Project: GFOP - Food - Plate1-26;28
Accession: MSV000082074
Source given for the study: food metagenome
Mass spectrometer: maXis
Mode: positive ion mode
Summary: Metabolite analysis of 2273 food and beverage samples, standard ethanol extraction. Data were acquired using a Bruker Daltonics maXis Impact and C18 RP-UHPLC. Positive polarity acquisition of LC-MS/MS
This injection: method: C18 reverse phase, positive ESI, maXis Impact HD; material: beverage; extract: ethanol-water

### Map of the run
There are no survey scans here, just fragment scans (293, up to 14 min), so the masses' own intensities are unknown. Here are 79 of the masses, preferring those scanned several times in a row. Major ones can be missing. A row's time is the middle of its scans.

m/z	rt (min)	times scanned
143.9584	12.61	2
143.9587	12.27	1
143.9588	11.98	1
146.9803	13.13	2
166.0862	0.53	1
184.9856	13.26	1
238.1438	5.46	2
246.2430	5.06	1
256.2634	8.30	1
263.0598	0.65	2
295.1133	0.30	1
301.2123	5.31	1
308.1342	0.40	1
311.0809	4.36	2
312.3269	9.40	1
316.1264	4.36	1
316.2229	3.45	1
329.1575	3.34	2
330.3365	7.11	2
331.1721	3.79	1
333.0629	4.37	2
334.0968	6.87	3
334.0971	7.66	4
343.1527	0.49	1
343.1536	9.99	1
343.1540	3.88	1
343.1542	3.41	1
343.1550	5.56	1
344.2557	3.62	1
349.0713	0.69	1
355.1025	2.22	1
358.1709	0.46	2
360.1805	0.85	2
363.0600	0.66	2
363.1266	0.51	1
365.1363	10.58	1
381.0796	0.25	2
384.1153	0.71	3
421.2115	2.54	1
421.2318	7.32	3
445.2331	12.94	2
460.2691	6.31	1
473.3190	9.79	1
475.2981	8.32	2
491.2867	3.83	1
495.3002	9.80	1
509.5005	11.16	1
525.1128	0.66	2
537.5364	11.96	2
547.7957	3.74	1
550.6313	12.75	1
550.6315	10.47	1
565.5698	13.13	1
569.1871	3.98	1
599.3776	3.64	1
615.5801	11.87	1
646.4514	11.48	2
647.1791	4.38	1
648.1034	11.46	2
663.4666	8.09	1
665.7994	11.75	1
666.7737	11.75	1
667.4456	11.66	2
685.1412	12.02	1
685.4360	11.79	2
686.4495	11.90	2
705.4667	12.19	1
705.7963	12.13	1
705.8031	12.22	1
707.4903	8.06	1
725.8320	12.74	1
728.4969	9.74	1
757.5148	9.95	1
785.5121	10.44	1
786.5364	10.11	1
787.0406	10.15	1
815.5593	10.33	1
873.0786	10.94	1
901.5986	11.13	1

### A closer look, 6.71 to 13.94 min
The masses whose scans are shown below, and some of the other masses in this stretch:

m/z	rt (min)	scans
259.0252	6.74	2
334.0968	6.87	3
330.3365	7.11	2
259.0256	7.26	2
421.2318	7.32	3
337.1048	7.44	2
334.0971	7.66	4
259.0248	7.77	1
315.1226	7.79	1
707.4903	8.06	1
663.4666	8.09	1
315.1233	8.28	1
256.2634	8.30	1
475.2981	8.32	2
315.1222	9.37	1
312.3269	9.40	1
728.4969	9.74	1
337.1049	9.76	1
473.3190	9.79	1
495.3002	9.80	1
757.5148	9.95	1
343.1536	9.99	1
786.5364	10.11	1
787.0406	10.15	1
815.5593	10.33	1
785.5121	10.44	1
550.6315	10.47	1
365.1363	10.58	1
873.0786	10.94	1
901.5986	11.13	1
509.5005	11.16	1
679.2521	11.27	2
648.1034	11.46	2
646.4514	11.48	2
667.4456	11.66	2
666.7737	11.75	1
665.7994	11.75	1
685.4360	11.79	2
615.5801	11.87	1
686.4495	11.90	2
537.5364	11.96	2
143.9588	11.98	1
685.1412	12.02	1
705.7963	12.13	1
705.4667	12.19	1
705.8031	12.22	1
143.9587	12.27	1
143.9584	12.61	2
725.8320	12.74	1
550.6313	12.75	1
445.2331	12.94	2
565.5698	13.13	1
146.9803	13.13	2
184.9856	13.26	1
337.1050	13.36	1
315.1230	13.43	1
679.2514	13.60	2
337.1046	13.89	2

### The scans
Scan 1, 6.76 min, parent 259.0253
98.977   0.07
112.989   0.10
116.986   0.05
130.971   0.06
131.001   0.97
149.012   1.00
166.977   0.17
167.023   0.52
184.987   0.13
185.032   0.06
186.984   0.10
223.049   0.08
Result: Reads as metal adduct ion. (p = 0.82)

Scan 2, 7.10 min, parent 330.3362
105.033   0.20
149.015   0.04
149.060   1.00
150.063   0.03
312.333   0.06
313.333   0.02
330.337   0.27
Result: Ion formula C20H44NO2+; adduct and structure open.

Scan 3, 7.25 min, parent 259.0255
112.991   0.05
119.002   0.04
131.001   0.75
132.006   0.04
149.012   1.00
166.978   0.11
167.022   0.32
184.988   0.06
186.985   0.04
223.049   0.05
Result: Reads as metal adduct ion. (p = 0.82)

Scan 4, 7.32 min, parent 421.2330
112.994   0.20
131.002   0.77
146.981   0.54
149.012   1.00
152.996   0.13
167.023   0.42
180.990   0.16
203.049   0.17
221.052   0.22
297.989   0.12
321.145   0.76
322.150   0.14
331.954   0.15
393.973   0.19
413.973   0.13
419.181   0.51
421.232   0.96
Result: Likely Tri(butoxyethyl)phosphate, CCCCOCCOP(=O)(OCCOCCCC)OCCOCCCC (C18H39O7P, [M+Na]+). (p = 0.88). Class: Organic phosphoric acids and derivatives.
Ranked candidates for C18H39O7P [M+Na]+: Tri(butoxyethyl)phosphate, CCCCOCCOP(=O)(OCCOCCCC)OCCOCCCC (0.88); not listed (0.12)
Assigned peaks: 146.981 = C2H5NaO4P+; 321.145 = C12H27NaO6P+ (loss of C6H12O); 421.232 = C18H39NaO7P+ (precursor)

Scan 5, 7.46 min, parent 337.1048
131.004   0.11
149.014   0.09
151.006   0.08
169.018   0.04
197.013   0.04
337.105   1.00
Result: Best ion formula, uncertain: C18H18NaO5+. This ion alone may not settle the call.

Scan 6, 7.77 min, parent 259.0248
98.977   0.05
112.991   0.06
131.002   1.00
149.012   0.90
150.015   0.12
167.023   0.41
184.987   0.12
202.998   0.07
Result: Reads as metal adduct ion. (p = 0.82)

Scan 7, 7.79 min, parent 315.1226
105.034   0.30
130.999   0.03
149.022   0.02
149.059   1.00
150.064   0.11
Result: [M+H]+ of C18H18O5; probably Diethylene glycol dibenzoate, O=C(OCCOCCOC(=O)c1ccccc1)c1ccccc1 or a near isomer. (p = 0.89).
Ranked candidates for C18H18O5 [M+H]+: Diethylene glycol dibenzoate, O=C(OCCOCCOC(=O)c1ccccc1)c1ccccc1 (0.42); not listed (0.58)
Assigned peaks: 105.034 = C7H5O+; 149.059 = C9H9O2+ (loss of C9H10O3)

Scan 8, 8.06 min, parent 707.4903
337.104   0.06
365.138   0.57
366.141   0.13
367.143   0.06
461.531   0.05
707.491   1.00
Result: Best ion formula, uncertain: C35H72NaO12+. This ion alone may not settle the call.

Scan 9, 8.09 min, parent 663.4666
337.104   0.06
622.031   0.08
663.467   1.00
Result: Best ion formula, uncertain: C33H68NaO11+. This ion alone may not settle the call.

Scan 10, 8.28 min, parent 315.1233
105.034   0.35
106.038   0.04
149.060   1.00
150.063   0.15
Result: [M+H]+ of C18H18O5; probably Diethylene glycol dibenzoate, O=C(OCCOCCOC(=O)c1ccccc1)c1ccccc1 or a near isomer. (p = 0.89).
Ranked candidates for C18H18O5 [M+H]+: Diethylene glycol dibenzoate, O=C(OCCOCCOC(=O)c1ccccc1)c1ccccc1 (0.42); not listed (0.58)
Assigned peaks: 105.034 = C7H5O+; 149.060 = C9H9O2+ (loss of C9H10O3)

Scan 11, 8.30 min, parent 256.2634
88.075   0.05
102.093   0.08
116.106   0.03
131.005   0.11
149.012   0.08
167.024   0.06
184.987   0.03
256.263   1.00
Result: Ion formula C16H34NO+; adduct and structure open. A better scan would help confirm this.

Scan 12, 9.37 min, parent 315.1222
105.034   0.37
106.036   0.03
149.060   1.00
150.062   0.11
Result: [M+H]+ of C18H18O5; probably Diethylene glycol dibenzoate, O=C(OCCOCCOC(=O)c1ccccc1)c1ccccc1 or a near isomer. (p = 0.89).
Ranked candidates for C18H18O5 [M+H]+: Diethylene glycol dibenzoate, O=C(OCCOCCOC(=O)c1ccccc1)c1ccccc1 (0.42); not listed (0.58)
Assigned peaks: 105.034 = C7H5O+; 149.060 = C9H9O2+ (loss of C9H10O3)

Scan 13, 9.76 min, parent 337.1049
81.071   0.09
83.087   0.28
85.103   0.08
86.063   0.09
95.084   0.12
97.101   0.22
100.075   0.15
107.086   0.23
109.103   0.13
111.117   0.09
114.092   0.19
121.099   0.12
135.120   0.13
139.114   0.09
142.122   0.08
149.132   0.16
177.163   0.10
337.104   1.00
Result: Low-mass fragments fit 149.132 C11H17+, 114.092 C6H12NO+, 111.117 C8H15+, 107.086 C8H11+, 97.101 C7H13+. No formula scored well. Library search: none.

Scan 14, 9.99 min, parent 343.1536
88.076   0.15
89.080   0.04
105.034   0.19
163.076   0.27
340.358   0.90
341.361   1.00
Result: Ion formula C20H23O5+; adduct and structure open. Some main peaks are unassigned, so the spectrum may be mixed.

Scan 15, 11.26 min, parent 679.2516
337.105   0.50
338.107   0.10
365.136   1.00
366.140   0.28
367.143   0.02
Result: Formula candidates: C33H44O13P+ 0.18. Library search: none.

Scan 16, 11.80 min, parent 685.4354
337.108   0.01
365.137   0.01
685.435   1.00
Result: Best ion formula, uncertain: C42H63NaO4P+. This ion alone may not settle the call.

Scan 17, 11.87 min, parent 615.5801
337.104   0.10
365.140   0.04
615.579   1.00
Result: Ion formula C38H76N2NaO2+; adduct and structure open. This ion alone may not settle the call.

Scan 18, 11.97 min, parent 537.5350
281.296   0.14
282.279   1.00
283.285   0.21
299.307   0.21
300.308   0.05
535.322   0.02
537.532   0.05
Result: Tentatively N-[2-(hexadecanoylamino)ethyl]hexadecanamide, CCCCCCCCCCCCCCCC(=O)NCCNC(=O)CCCCCCCCCCCCCCC or a related isomer (C34H68N2O2, [M+H]+). (p = 0.68). Class: Fatty Acyls.
Assigned peaks: 281.296 = C18H37N2+; 282.279 = C18H36NO+; 299.307 = C18H39N2O+; 537.532 = C34H69N2O2+ (precursor)

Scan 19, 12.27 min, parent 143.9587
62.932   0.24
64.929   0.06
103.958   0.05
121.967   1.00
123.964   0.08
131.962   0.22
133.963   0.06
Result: Reads as inorganic or metal-containing ion. (p = 0.80)

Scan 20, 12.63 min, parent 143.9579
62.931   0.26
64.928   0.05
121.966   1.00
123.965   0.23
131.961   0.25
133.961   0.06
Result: Reads as inorganic or metal-containing ion. (p = 0.80)

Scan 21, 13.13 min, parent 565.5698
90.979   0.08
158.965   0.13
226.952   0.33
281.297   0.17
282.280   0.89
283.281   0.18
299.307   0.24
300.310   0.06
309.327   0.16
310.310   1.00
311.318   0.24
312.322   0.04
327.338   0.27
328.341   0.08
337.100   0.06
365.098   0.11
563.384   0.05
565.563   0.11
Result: [M+H]+ of C36H72N2O2; probably N-[2-(hexadecanoylamino)ethyl]octadecanamide, CCCCCCCCCCCCCCCCCC(=O)NCCNC(=O)CCCCCCCCCCCCCCC or a near isomer. (p = 0.72).
Assigned peaks: 281.297 = C18H37N2+; 282.280 = C18H36NO+; 299.307 = C18H39N2O+; 309.327 = C20H41N2+; 310.310 = C20H40NO+; 327.338 = C20H43N2O+; 565.563 = C36H73N2O2+ (precursor)

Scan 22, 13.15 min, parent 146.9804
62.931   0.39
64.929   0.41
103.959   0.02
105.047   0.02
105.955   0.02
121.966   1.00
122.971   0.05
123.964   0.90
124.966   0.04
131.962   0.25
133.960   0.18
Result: Reads as inorganic or metal-containing ion. (p = 0.80)

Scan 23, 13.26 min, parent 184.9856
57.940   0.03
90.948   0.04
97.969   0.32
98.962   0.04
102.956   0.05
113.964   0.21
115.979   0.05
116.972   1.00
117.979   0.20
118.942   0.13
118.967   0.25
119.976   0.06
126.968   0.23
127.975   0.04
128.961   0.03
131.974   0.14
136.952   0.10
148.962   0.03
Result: Reads as inorganic or metal-containing ion. (p = 0.80)

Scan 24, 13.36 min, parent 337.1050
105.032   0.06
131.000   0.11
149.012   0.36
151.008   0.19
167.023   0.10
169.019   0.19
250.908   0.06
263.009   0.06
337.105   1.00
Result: Best ion formula, uncertain: C18H18NaO5+. This ion alone may not settle the call.

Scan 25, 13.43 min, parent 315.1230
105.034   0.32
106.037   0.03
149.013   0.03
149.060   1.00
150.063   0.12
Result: [M+H]+ of C18H18O5; probably Diethylene glycol dibenzoate, O=C(OCCOCCOC(=O)c1ccccc1)c1ccccc1 or a near isomer. (p = 0.89).
Ranked candidates for C18H18O5 [M+H]+: Diethylene glycol dibenzoate, O=C(OCCOCCOC(=O)c1ccccc1)c1ccccc1 (0.42); not listed (0.58)
Assigned peaks: 105.034 = C7H5O+; 149.060 = C9H9O2+ (loss of C9H10O3)

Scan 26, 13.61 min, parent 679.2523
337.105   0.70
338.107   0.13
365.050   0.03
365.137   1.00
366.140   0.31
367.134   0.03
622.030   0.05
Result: Formula candidates: C40H39O10+ 0.13. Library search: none.

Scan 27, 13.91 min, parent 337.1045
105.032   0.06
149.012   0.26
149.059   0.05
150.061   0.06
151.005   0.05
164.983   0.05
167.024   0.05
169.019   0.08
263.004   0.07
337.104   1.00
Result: Best ion formula, uncertain: C18H18NaO5+. This ion alone may not settle the call.

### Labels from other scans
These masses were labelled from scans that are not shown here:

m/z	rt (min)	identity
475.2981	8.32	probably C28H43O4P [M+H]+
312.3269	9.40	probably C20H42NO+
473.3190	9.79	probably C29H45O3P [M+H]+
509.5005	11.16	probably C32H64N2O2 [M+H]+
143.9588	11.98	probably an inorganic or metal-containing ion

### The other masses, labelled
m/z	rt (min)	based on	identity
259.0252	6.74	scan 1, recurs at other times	probably a metal adduct ion (perhaps background, or a peak's tail)
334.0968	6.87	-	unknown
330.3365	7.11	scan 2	probably C20H44NO2+
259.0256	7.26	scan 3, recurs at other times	probably a metal adduct ion (perhaps background, or a peak's tail)
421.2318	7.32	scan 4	likely Tri(butoxyethyl)phosphate, C18H39O7P [M+Na]+, usually a lab contaminant
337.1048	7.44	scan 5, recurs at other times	tentatively C18H18NaO5+ (perhaps background, or a peak's tail)
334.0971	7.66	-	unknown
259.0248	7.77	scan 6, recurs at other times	probably a metal adduct ion (perhaps background, or a peak's tail)
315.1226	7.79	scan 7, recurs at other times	likely Diethylene glycol dibenzoate or an isomer, C18H18O5 [M+H]+, usually a lab contaminant (perhaps background, or a peak's tail)
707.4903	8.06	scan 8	tentatively C35H72NaO12+
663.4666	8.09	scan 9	tentatively C33H68NaO11+
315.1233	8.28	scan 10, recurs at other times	likely Diethylene glycol dibenzoate or an isomer, C18H18O5 [M+H]+, usually a lab contaminant (perhaps background, or a peak's tail)
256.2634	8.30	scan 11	probably C16H34NO+
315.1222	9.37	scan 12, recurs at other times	likely Diethylene glycol dibenzoate or an isomer, C18H18O5 [M+H]+, usually a lab contaminant (perhaps background, or a peak's tail)
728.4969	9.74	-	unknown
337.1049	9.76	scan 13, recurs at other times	unknown (perhaps background, or a peak's tail)
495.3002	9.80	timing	probably [M+Na]+ of the molecule that gives 473.3190 (C29H45O3P)
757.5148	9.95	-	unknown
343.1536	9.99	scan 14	probably C20H23O5+ (the spectrum may be mixed)
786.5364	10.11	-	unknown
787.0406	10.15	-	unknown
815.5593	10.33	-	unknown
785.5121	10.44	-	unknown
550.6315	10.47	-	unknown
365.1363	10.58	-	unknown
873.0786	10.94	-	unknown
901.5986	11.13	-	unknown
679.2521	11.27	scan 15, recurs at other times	unknown (perhaps background, or a peak's tail)
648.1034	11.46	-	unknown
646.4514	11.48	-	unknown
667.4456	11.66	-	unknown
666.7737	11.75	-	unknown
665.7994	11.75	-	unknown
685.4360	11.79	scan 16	tentatively C42H63NaO4P+
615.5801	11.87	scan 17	probably C38H76N2NaO2+
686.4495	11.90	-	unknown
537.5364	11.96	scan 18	tentatively N-[2-(hexadecanoylamino)ethyl]hexadecanamide or an isomer, C34H68N2O2 [M+H]+, usually a lab contaminant
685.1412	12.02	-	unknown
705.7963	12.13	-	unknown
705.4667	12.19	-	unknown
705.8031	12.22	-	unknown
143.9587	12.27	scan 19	probably an inorganic or metal-containing ion
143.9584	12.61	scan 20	probably an inorganic or metal-containing ion
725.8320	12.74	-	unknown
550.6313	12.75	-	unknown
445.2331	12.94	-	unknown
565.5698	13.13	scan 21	likely N-[2-(hexadecanoylamino)ethyl]octadecanamide or an isomer, C36H72N2O2 [M+H]+, usually a lab contaminant
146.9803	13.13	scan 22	probably an inorganic or metal-containing ion
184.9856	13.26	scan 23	probably an inorganic or metal-containing ion
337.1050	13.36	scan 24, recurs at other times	tentatively C18H18NaO5+ (perhaps background, or a peak's tail)
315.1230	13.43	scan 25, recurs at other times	likely Diethylene glycol dibenzoate or an isomer, C18H18O5 [M+H]+, usually a lab contaminant (perhaps background, or a peak's tail)
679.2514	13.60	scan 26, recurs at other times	unknown (perhaps background, or a peak's tail)
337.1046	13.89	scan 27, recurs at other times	tentatively C18H18NaO5+ (perhaps background, or a peak's tail)

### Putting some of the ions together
- At 9.79 min, 2 masses probably come from one molecule, C29H45O3P: 473.3190 [M+H]+ and 495.3002 [M+Na]+.